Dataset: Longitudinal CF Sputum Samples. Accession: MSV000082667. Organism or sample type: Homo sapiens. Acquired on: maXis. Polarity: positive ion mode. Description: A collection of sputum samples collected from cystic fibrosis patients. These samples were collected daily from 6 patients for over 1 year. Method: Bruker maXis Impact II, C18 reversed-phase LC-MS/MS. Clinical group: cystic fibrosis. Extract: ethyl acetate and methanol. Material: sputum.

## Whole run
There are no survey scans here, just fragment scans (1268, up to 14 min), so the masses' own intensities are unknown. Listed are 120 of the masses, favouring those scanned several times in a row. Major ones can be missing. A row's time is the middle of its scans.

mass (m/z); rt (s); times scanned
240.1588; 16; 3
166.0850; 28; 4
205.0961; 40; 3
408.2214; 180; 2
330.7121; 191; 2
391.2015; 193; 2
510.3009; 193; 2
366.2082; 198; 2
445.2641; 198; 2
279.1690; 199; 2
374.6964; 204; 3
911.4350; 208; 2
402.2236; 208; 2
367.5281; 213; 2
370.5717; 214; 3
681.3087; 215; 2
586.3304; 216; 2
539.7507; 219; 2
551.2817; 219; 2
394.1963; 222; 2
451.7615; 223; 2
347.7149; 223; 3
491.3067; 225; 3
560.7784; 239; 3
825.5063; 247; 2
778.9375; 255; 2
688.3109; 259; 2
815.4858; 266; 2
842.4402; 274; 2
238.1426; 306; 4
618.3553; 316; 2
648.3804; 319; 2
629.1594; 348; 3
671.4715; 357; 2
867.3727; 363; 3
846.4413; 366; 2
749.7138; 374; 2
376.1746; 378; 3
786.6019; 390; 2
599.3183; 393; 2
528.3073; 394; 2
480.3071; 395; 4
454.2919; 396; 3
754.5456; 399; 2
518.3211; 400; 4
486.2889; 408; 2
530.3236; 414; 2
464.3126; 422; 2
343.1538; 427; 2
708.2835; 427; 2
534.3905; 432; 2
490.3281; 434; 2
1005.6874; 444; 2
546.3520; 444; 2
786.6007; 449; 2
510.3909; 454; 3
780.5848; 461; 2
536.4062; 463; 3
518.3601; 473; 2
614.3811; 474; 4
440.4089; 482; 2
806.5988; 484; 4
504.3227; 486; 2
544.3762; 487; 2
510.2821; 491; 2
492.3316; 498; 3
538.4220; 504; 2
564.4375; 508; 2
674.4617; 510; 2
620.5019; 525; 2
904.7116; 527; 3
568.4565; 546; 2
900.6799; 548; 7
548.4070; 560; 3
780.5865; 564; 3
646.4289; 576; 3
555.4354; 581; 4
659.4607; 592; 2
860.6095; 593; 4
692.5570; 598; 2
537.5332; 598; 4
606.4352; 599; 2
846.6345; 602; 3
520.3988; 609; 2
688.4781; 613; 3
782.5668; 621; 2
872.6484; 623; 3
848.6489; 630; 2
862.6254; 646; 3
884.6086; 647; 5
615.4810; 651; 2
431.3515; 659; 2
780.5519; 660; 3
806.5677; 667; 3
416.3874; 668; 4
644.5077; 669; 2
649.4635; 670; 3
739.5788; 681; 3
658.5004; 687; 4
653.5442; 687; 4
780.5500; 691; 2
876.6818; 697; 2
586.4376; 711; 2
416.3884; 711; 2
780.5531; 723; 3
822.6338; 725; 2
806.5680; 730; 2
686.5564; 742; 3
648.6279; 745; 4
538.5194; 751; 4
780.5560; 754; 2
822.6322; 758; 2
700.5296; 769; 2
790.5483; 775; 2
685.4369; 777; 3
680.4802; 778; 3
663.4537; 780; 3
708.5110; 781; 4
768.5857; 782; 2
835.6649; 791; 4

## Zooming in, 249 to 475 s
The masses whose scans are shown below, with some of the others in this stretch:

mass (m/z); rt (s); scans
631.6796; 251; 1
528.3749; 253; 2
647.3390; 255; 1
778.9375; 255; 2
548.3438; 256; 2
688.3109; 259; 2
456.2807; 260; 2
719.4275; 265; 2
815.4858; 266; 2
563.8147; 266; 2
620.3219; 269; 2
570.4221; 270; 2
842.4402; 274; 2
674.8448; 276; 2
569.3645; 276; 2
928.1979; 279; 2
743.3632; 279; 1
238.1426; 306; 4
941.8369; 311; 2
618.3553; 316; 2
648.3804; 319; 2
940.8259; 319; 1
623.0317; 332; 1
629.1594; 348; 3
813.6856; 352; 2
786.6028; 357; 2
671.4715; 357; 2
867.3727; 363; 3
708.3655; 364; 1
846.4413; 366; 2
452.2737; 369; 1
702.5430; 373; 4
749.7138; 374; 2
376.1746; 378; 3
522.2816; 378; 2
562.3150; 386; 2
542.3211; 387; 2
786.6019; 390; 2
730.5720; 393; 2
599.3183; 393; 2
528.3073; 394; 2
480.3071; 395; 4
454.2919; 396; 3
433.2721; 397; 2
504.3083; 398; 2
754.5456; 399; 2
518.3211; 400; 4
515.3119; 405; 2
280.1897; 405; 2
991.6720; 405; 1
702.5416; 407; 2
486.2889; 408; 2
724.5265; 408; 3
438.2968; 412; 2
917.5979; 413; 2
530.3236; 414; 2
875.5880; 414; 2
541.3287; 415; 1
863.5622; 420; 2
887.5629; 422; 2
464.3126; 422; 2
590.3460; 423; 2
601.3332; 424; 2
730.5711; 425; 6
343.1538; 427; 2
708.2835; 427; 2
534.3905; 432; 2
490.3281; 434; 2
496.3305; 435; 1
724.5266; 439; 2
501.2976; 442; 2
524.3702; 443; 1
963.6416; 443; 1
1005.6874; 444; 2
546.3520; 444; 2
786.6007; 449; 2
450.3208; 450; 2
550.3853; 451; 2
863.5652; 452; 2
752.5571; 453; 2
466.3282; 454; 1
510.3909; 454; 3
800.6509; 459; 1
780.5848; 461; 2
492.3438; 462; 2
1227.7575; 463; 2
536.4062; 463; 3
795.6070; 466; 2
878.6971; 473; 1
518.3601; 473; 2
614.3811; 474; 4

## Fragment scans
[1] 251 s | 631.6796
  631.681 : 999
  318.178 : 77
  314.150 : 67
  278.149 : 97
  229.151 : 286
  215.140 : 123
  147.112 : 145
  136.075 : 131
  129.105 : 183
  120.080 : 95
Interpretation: Fragments with one fitting formula: 136.075 C8H10NO+, 120.080 C8H10N+. No formula scored well. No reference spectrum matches.

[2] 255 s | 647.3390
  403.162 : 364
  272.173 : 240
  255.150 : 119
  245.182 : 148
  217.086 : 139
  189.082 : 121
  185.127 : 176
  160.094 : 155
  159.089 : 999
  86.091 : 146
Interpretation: Best ion formula, uncertain: C31H47N6O9+. This scan alone may not settle the call.
Annotated peaks: 185.127: C9H17N2O2+; 217.086: C16H11N+•; 403.162: C21H25NO7+•

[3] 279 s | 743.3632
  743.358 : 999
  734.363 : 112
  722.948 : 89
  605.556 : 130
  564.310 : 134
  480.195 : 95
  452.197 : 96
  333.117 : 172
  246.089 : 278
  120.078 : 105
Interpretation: Tentative formulas, best first: C42H55N4O4S2+, score 0.10. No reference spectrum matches.

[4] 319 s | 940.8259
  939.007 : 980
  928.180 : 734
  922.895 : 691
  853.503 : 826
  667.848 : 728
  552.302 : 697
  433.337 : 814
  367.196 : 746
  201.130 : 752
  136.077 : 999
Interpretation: Best ion formula, uncertain: C60H110NO6+. This scan alone may not settle the call. Much of the strong signal is not assigned to this ion.

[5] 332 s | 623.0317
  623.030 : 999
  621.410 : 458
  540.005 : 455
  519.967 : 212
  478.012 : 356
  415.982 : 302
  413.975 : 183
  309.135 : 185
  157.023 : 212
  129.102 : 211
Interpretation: Fragments with one fitting formula: 129.102 C6H13N2O+. No formula scored well. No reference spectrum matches.

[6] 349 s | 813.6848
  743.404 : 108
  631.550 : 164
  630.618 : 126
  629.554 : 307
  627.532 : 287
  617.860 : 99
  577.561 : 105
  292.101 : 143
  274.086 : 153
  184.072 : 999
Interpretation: Level 3: SM 42:2;O2 | C47H93N2O6P | [M+H]+. Sum composition; the individual chains are not resolved.
Annotated peaks: 577.561: C37H73N2O2+; 631.550: C36H76N2O4P+

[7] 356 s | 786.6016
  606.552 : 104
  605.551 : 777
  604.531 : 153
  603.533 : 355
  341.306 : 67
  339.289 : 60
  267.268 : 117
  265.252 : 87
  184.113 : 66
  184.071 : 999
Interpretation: Fragments are those of a phosphatidylcholine. Mass fits PC 36:2, C44H84NO8P, as [M+H]+.
Annotated peaks: 265.252: C18H33O+; 339.289: C21H39O3+; 605.551: C42H71NO+•

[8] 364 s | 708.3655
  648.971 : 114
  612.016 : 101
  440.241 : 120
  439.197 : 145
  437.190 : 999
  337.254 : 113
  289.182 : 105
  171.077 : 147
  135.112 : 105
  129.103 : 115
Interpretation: Fragments with one fitting formula: 135.112 C5H15N2O2+. No formula scored well. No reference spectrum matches.

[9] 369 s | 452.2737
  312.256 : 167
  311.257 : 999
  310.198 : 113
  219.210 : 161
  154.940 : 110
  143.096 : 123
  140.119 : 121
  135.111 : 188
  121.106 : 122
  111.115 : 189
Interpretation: Fragments are those of a lysophosphatidylethanolamine. Mass fits LPE 16:1, C21H42NO7P, as [M+H]+. Double-bond position and branching are not determined.
Annotated peaks: 219.210: C16H27+; 311.257: C19H35O3+

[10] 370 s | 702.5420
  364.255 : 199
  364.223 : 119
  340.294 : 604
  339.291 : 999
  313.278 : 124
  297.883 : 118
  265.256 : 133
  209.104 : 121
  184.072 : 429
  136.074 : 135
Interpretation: Ion formula C39H77NO7P+; adduct and structure open. Class: Glycerophospholipids.
Annotated peaks: 209.104: C11H15NO3+•; 339.291: C24H37N+•

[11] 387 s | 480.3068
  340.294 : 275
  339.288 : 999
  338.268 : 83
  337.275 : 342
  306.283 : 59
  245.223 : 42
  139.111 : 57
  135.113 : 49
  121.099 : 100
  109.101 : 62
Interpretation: lysophosphatidylethanolamine; LPE 18:1; C23H46NO7P; [M+H]+. Double-bond position and branching are not determined.
Annotated peaks: 109.101: C8H13+; 139.111: C9H15O+; 338.268: C20H36NO3+; 339.288: C21H39O3+

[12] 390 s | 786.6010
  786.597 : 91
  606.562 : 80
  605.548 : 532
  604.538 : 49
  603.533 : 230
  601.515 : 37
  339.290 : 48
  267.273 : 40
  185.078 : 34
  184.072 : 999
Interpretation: phosphatidylcholine; PC 36:2; C44H84NO8P; [M+H]+. Sum composition; the individual chains are not resolved.
Annotated peaks: 605.548: C39H73O4+; 786.597: precursor

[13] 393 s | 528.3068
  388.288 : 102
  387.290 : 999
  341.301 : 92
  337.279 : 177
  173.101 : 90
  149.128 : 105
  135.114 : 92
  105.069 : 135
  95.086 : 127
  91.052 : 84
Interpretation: [M+H]+ of LPE 22:5, C27H46NO7P (rule-based lipid annotation). The chain is known only by its carbons and double bonds.
Annotated peaks: 105.069: C8H9+; 341.301: C21H41O3+

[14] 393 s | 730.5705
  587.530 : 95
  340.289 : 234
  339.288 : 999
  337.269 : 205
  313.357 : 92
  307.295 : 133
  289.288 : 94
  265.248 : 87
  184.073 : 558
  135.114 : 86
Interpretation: Ion formula C41H81NO7P+; adduct and structure open. Class: Glycerophospholipids.
Annotated peaks: 289.288: C21H37+; 337.269: C21H37O3+; 339.288: C21H39O3+

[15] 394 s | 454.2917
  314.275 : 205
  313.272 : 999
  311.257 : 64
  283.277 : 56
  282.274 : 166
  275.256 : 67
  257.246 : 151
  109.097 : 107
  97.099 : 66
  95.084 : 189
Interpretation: LPE 16:0, C21H44NO7P, [M+H]+; lysophosphatidylethanolamine by its class-specific fragments. The spectrum gives chain length, not branching or attachment site.
Annotated peaks: 257.246: C16H33O2+; 275.256: C16H35O3+; 311.257: C19H35O3+; 313.272: C19H37O3+

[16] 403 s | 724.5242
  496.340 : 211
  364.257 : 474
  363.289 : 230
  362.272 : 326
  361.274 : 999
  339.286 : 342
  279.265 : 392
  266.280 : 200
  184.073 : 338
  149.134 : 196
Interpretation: Ion formula C41H75NO7P+; adduct and structure open. Class: Glycerophospholipids.
Annotated peaks: 339.286: C21H39O3+; 361.274: C26H35N+•; 364.257: C18H39NO4P+

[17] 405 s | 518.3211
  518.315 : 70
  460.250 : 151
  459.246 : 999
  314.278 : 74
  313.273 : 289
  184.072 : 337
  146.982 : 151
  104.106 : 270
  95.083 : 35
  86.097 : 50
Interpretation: Level 3: C24H50NO7P | [M+Na]+ | LPC 16:0 or isomer. Branching and the place of the chain on the backbone are not determined. Compound class: lysophosphatidylcholine.
Annotated peaks: 104.106: C5H14NO+; 146.982: C2H5NaO4P+; 313.273: C19H37O3+; 459.246: C21H41NaO7P+ (loss of C3H9N); 518.315: precursor

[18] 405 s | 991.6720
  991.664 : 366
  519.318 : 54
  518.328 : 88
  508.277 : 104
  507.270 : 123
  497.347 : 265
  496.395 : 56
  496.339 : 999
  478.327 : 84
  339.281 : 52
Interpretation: Comes out with scan 17, and the two masses fit one molecule, C24H50NO7P, as [M+Na]+ there and [2M+H]+ here. So this ion is probably C48H101N2O14P2+.
Annotated peaks: 496.395: C29H54NO5+; 991.664: precursor

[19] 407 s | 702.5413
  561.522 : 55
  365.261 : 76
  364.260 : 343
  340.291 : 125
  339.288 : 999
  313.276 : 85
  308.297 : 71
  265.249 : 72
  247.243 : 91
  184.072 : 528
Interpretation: Ion formula C39H77NO7P+; adduct and structure open. Class: Glycerophospholipids.
Annotated peaks: 339.288: C21H39O3+; 561.522: C37H69O3+

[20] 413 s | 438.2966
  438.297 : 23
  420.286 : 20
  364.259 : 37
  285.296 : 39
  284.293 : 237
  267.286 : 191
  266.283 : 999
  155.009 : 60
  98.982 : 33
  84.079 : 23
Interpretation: LPE O-16:1, C21H44NO6P, [M+H]+ (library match). Double-bond position and branching are not determined. Belongs to ether lysophosphatidylethanolamine.
Annotated peaks: 155.009: C3H8O5P+; 266.283: C18H36N+; 284.293: C18H38NO+; 364.259: C18H39NO4P+ (loss of C3H6O2); 420.286: C21H43NO5P+ (loss of H2O); 438.297: precursor

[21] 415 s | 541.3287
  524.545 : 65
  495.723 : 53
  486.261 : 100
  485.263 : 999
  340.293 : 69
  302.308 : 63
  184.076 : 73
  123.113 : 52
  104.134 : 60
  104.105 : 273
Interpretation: Neutral losses: C4H8 to 485.263. Fragments with one fitting formula: 104.105 C5H14NO+. No formula scored well. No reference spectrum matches.

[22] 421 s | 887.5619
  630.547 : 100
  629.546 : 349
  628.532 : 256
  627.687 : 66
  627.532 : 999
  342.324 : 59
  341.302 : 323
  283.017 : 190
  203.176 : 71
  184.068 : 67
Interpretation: Ion C47H84O13P+, likely [M+H]+ of C47H83O13P; structure open. Class: Glycerophospholipids.
Annotated peaks: 341.302: C21H41O3+; 627.532: C41H71O4+; 629.546: C41H73O4+

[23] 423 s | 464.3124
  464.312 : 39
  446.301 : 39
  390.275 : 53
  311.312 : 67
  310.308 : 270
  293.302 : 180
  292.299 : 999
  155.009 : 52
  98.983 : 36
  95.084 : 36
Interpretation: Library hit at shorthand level: LPE O-18:2 | C23H46NO6P | [M+H]+. Class: ether lysophosphatidylethanolamine.
Annotated peaks: 155.009: C3H8O5P+; 292.299: C20H38N+; 310.308: C20H40NO+; 390.275: C20H41NO4P+ (loss of C3H6O2); 446.301: C23H45NO5P+ (loss of H2O); 464.312: precursor

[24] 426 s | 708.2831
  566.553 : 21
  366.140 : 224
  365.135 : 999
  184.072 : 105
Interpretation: Tentative formulas, best first: C32H47NNaO15+, score 0.14. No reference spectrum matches.

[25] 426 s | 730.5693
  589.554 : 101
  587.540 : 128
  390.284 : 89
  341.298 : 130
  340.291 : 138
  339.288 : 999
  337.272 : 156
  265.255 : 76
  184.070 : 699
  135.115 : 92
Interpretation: Ion formula C41H81NO7P+; adduct and structure open. Class: Glycerophospholipids.
Annotated peaks: 135.115: C10H15+; 337.272: C21H37O3+; 339.288: C21H39O3+; 589.554: C39H73O3+

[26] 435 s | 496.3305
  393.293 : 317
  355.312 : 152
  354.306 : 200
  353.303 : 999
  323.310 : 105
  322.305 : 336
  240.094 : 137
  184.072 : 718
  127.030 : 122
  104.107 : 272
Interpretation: Neutral losses: C2H8NO4P to 355.312. Fragments with one fitting formula: 104.107 C5H14NO+. No formula scored well. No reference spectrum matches.

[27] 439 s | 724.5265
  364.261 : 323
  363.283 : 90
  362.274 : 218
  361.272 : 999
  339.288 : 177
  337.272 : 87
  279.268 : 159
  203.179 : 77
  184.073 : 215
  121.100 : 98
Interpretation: Ion formula C41H75NO7P+; adduct and structure open. Class: Glycerophospholipids.
Annotated peaks: 121.100: C9H13+; 203.179: C15H23+; 279.268: C19H35O+; 337.272: C21H37O3+; 339.288: C21H39O3+; 361.272: C23H37O3+; 364.261: C25H34NO+

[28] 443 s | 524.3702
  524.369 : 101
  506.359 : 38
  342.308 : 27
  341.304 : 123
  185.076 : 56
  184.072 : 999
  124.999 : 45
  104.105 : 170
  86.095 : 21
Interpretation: Fragments are those of a lysophosphatidylcholine. Mass fits LPC 18:0, C26H54NO7P, as [M+H]+. The spectrum gives chain length, not branching or attachment site.
Annotated peaks: 104.105: C5H14NO+; 124.999: C2H6O4P+; 341.304: C21H41O3+; 524.369: precursor

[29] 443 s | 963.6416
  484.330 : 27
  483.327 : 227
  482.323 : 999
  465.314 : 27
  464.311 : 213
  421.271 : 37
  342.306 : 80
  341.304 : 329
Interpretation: Ion formula C46H97N2O14P2+; adduct and structure open. Class: Glycerophospholipids.

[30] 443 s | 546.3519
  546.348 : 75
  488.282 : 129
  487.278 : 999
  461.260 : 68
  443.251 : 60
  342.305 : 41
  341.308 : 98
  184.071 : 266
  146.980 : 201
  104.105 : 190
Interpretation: Comes out with scan 28, and together they fit one molecule, C26H54NO7P, as [M+H]+ there and [M+Na]+ here. Tentative: LPC 18:0 (C26H54NO7P, [M+Na]+). The spectrum gives chain length, not branching or attachment site. (lysophosphatidylcholine).
Annotated peaks: 443.251: C21H41NaO6P+; 487.278: C23H45NaO7P+ (loss of C3H9N); 546.348: precursor

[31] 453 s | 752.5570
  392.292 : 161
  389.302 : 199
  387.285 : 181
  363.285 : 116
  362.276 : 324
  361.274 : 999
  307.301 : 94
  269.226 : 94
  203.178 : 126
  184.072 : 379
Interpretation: Ion formula C43H79NO7P+; adduct and structure open. Class: Glycerophospholipids.
Annotated peaks: 203.178: C15H23+; 269.226: C20H29+; 361.274: C26H35N+•; 363.285: C23H39O3+; 387.285: C25H39O3+; 389.302: C25H41O3+

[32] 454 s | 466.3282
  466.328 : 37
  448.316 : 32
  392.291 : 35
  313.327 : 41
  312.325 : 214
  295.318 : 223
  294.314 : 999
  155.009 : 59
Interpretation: Ion C23H49NO6P+, likely [M+H]+ of C23H48NO6P; structure open. Class: Glycerophospholipids.
Structure candidates for C23H48NO6P [M+H]+, most likely first: CCCCCCCCC=CCCCCCCCCNCCOP(=O)(O)OCC(O)CO (in silico): 0.09; not listed: 0.91
Annotated peaks: 155.009: C3H8O5P+; 294.314: C20H40N+; 312.325: C20H42NO+; 466.328: precursor

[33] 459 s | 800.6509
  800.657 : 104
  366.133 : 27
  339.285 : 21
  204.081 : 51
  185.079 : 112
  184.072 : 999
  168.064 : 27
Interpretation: Level 3: PC O-38:2 | C46H90NO7P | [M+H]+.
Annotated peaks: 185.079: C9H13O4+; 800.657: precursor

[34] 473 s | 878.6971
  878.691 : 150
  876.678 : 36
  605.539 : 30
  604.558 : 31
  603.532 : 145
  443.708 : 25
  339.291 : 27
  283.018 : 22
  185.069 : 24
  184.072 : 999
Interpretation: Level 3: PC O-44:5 | C52H96NO7P | [M+H]+.
Annotated peaks: 603.532: C39H71O4+; 878.691: precursor

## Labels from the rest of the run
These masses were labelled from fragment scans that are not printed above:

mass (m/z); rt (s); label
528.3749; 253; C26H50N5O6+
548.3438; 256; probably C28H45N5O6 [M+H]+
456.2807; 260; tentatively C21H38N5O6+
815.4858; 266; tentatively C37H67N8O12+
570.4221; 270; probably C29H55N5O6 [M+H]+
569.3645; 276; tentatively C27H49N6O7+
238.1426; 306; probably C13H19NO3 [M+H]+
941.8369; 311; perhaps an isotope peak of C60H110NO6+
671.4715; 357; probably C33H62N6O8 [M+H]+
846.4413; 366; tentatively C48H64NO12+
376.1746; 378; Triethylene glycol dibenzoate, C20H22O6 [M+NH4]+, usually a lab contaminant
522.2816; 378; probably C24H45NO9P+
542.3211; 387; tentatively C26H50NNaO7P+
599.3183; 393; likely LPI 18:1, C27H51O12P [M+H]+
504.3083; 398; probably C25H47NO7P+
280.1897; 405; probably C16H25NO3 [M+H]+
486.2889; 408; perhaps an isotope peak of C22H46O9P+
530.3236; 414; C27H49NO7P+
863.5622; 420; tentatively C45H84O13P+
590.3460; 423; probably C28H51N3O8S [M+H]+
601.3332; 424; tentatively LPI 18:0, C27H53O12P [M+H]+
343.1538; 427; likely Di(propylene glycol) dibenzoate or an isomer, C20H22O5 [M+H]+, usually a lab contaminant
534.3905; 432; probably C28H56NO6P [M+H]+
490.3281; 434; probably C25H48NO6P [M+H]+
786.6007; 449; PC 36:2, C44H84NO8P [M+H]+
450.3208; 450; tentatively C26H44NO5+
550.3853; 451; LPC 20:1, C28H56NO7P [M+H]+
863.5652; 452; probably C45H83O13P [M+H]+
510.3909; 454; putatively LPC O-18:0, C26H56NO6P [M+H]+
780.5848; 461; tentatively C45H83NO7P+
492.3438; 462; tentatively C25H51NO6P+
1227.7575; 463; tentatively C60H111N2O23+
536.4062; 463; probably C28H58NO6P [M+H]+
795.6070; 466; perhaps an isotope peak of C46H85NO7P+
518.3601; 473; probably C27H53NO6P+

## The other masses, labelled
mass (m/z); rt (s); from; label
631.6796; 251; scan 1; unassigned
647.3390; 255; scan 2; tentatively C31H47N6O9+
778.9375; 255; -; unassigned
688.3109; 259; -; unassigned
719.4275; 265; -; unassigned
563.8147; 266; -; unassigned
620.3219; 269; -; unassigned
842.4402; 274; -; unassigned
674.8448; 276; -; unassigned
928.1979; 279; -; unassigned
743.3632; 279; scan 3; unassigned
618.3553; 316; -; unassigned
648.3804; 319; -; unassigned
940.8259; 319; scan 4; tentatively C60H110NO6+ (the spectrum may be mixed)
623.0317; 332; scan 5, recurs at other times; unassigned (perhaps background, or a peak's tail)
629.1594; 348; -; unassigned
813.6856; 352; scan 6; SM 42:2;O2, C47H93N2O6P [M+H]+
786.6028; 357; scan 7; PC 36:2, C44H84NO8P [M+H]+
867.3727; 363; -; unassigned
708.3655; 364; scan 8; unassigned
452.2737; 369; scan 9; LPE 16:1, C21H42NO7P [M+H]+
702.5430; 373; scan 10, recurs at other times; C39H77NO7P+ (perhaps background, or a peak's tail)
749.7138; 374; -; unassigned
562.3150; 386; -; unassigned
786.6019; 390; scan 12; PC 36:2, C44H84NO8P [M+H]+
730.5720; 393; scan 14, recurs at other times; C41H81NO7P+ (perhaps background, or a peak's tail)
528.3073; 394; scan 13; LPE 22:5, C27H46NO7P [M+H]+
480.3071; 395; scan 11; LPE 18:1, C23H46NO7P [M+H]+
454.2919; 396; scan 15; LPE 16:0, C21H44NO7P [M+H]+
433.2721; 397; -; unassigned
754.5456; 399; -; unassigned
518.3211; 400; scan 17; tentatively LPC 16:0 or an isomer, C24H50NO7P [M+Na]+
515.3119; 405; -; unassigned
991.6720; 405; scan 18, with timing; probably [2M+H]+ of the molecule that gives 518.3211 (tentatively LPC 16:0 or an isomer)
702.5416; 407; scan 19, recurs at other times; C39H77NO7P+ (perhaps background, or a peak's tail)
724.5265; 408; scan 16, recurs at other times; C41H75NO7P+ (perhaps background, or a peak's tail)
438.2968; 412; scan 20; putatively LPE O-16:1, C21H44NO6P [M+H]+
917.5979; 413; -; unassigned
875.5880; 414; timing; probably [2M+H]+ of the molecule that gives 438.2968 (putatively LPE O-16:1)
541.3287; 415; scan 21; unassigned
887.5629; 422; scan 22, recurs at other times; probably C47H83O13P [M+H]+ (perhaps background, or a peak's tail)
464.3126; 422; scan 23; putatively LPE O-18:2, C23H46NO6P [M+H]+
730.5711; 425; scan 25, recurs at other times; C41H81NO7P+ (perhaps background, or a peak's tail)
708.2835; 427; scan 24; unassigned
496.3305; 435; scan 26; unassigned
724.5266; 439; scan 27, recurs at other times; C41H75NO7P+ (perhaps background, or a peak's tail)
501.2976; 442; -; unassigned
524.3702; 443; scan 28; LPC 18:0, C26H54NO7P [M+H]+
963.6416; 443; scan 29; C46H97N2O14P2+
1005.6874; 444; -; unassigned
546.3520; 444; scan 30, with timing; probably [M+Na]+ of the molecule that gives 524.3702 (LPC 18:0)
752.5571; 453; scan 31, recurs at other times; C43H79NO7P+ (perhaps background, or a peak's tail)
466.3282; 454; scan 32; probably C23H48NO6P [M+H]+
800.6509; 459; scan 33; PC O-38:2, C46H90NO7P [M+H]+
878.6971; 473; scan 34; PC O-44:5, C52H96NO7P [M+H]+
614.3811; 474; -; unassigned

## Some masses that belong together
- At 400 s, 2 masses probably come from one molecule, tentatively LPC 16:0 or an isomer (C24H50NO7P): 518.3211 [M+Na]+ and 991.6720 [2M+H]+.
- At 412 s, 2 masses probably come from one molecule, putatively LPE O-16:1 (C21H44NO6P): 438.2968 [M+H]+ and 875.5880 [2M+H]+.
- At 443 s, 2 masses probably come from one molecule, LPC 18:0 (C26H54NO7P): 524.3702 [M+H]+ and 546.3520 [M+Na]+.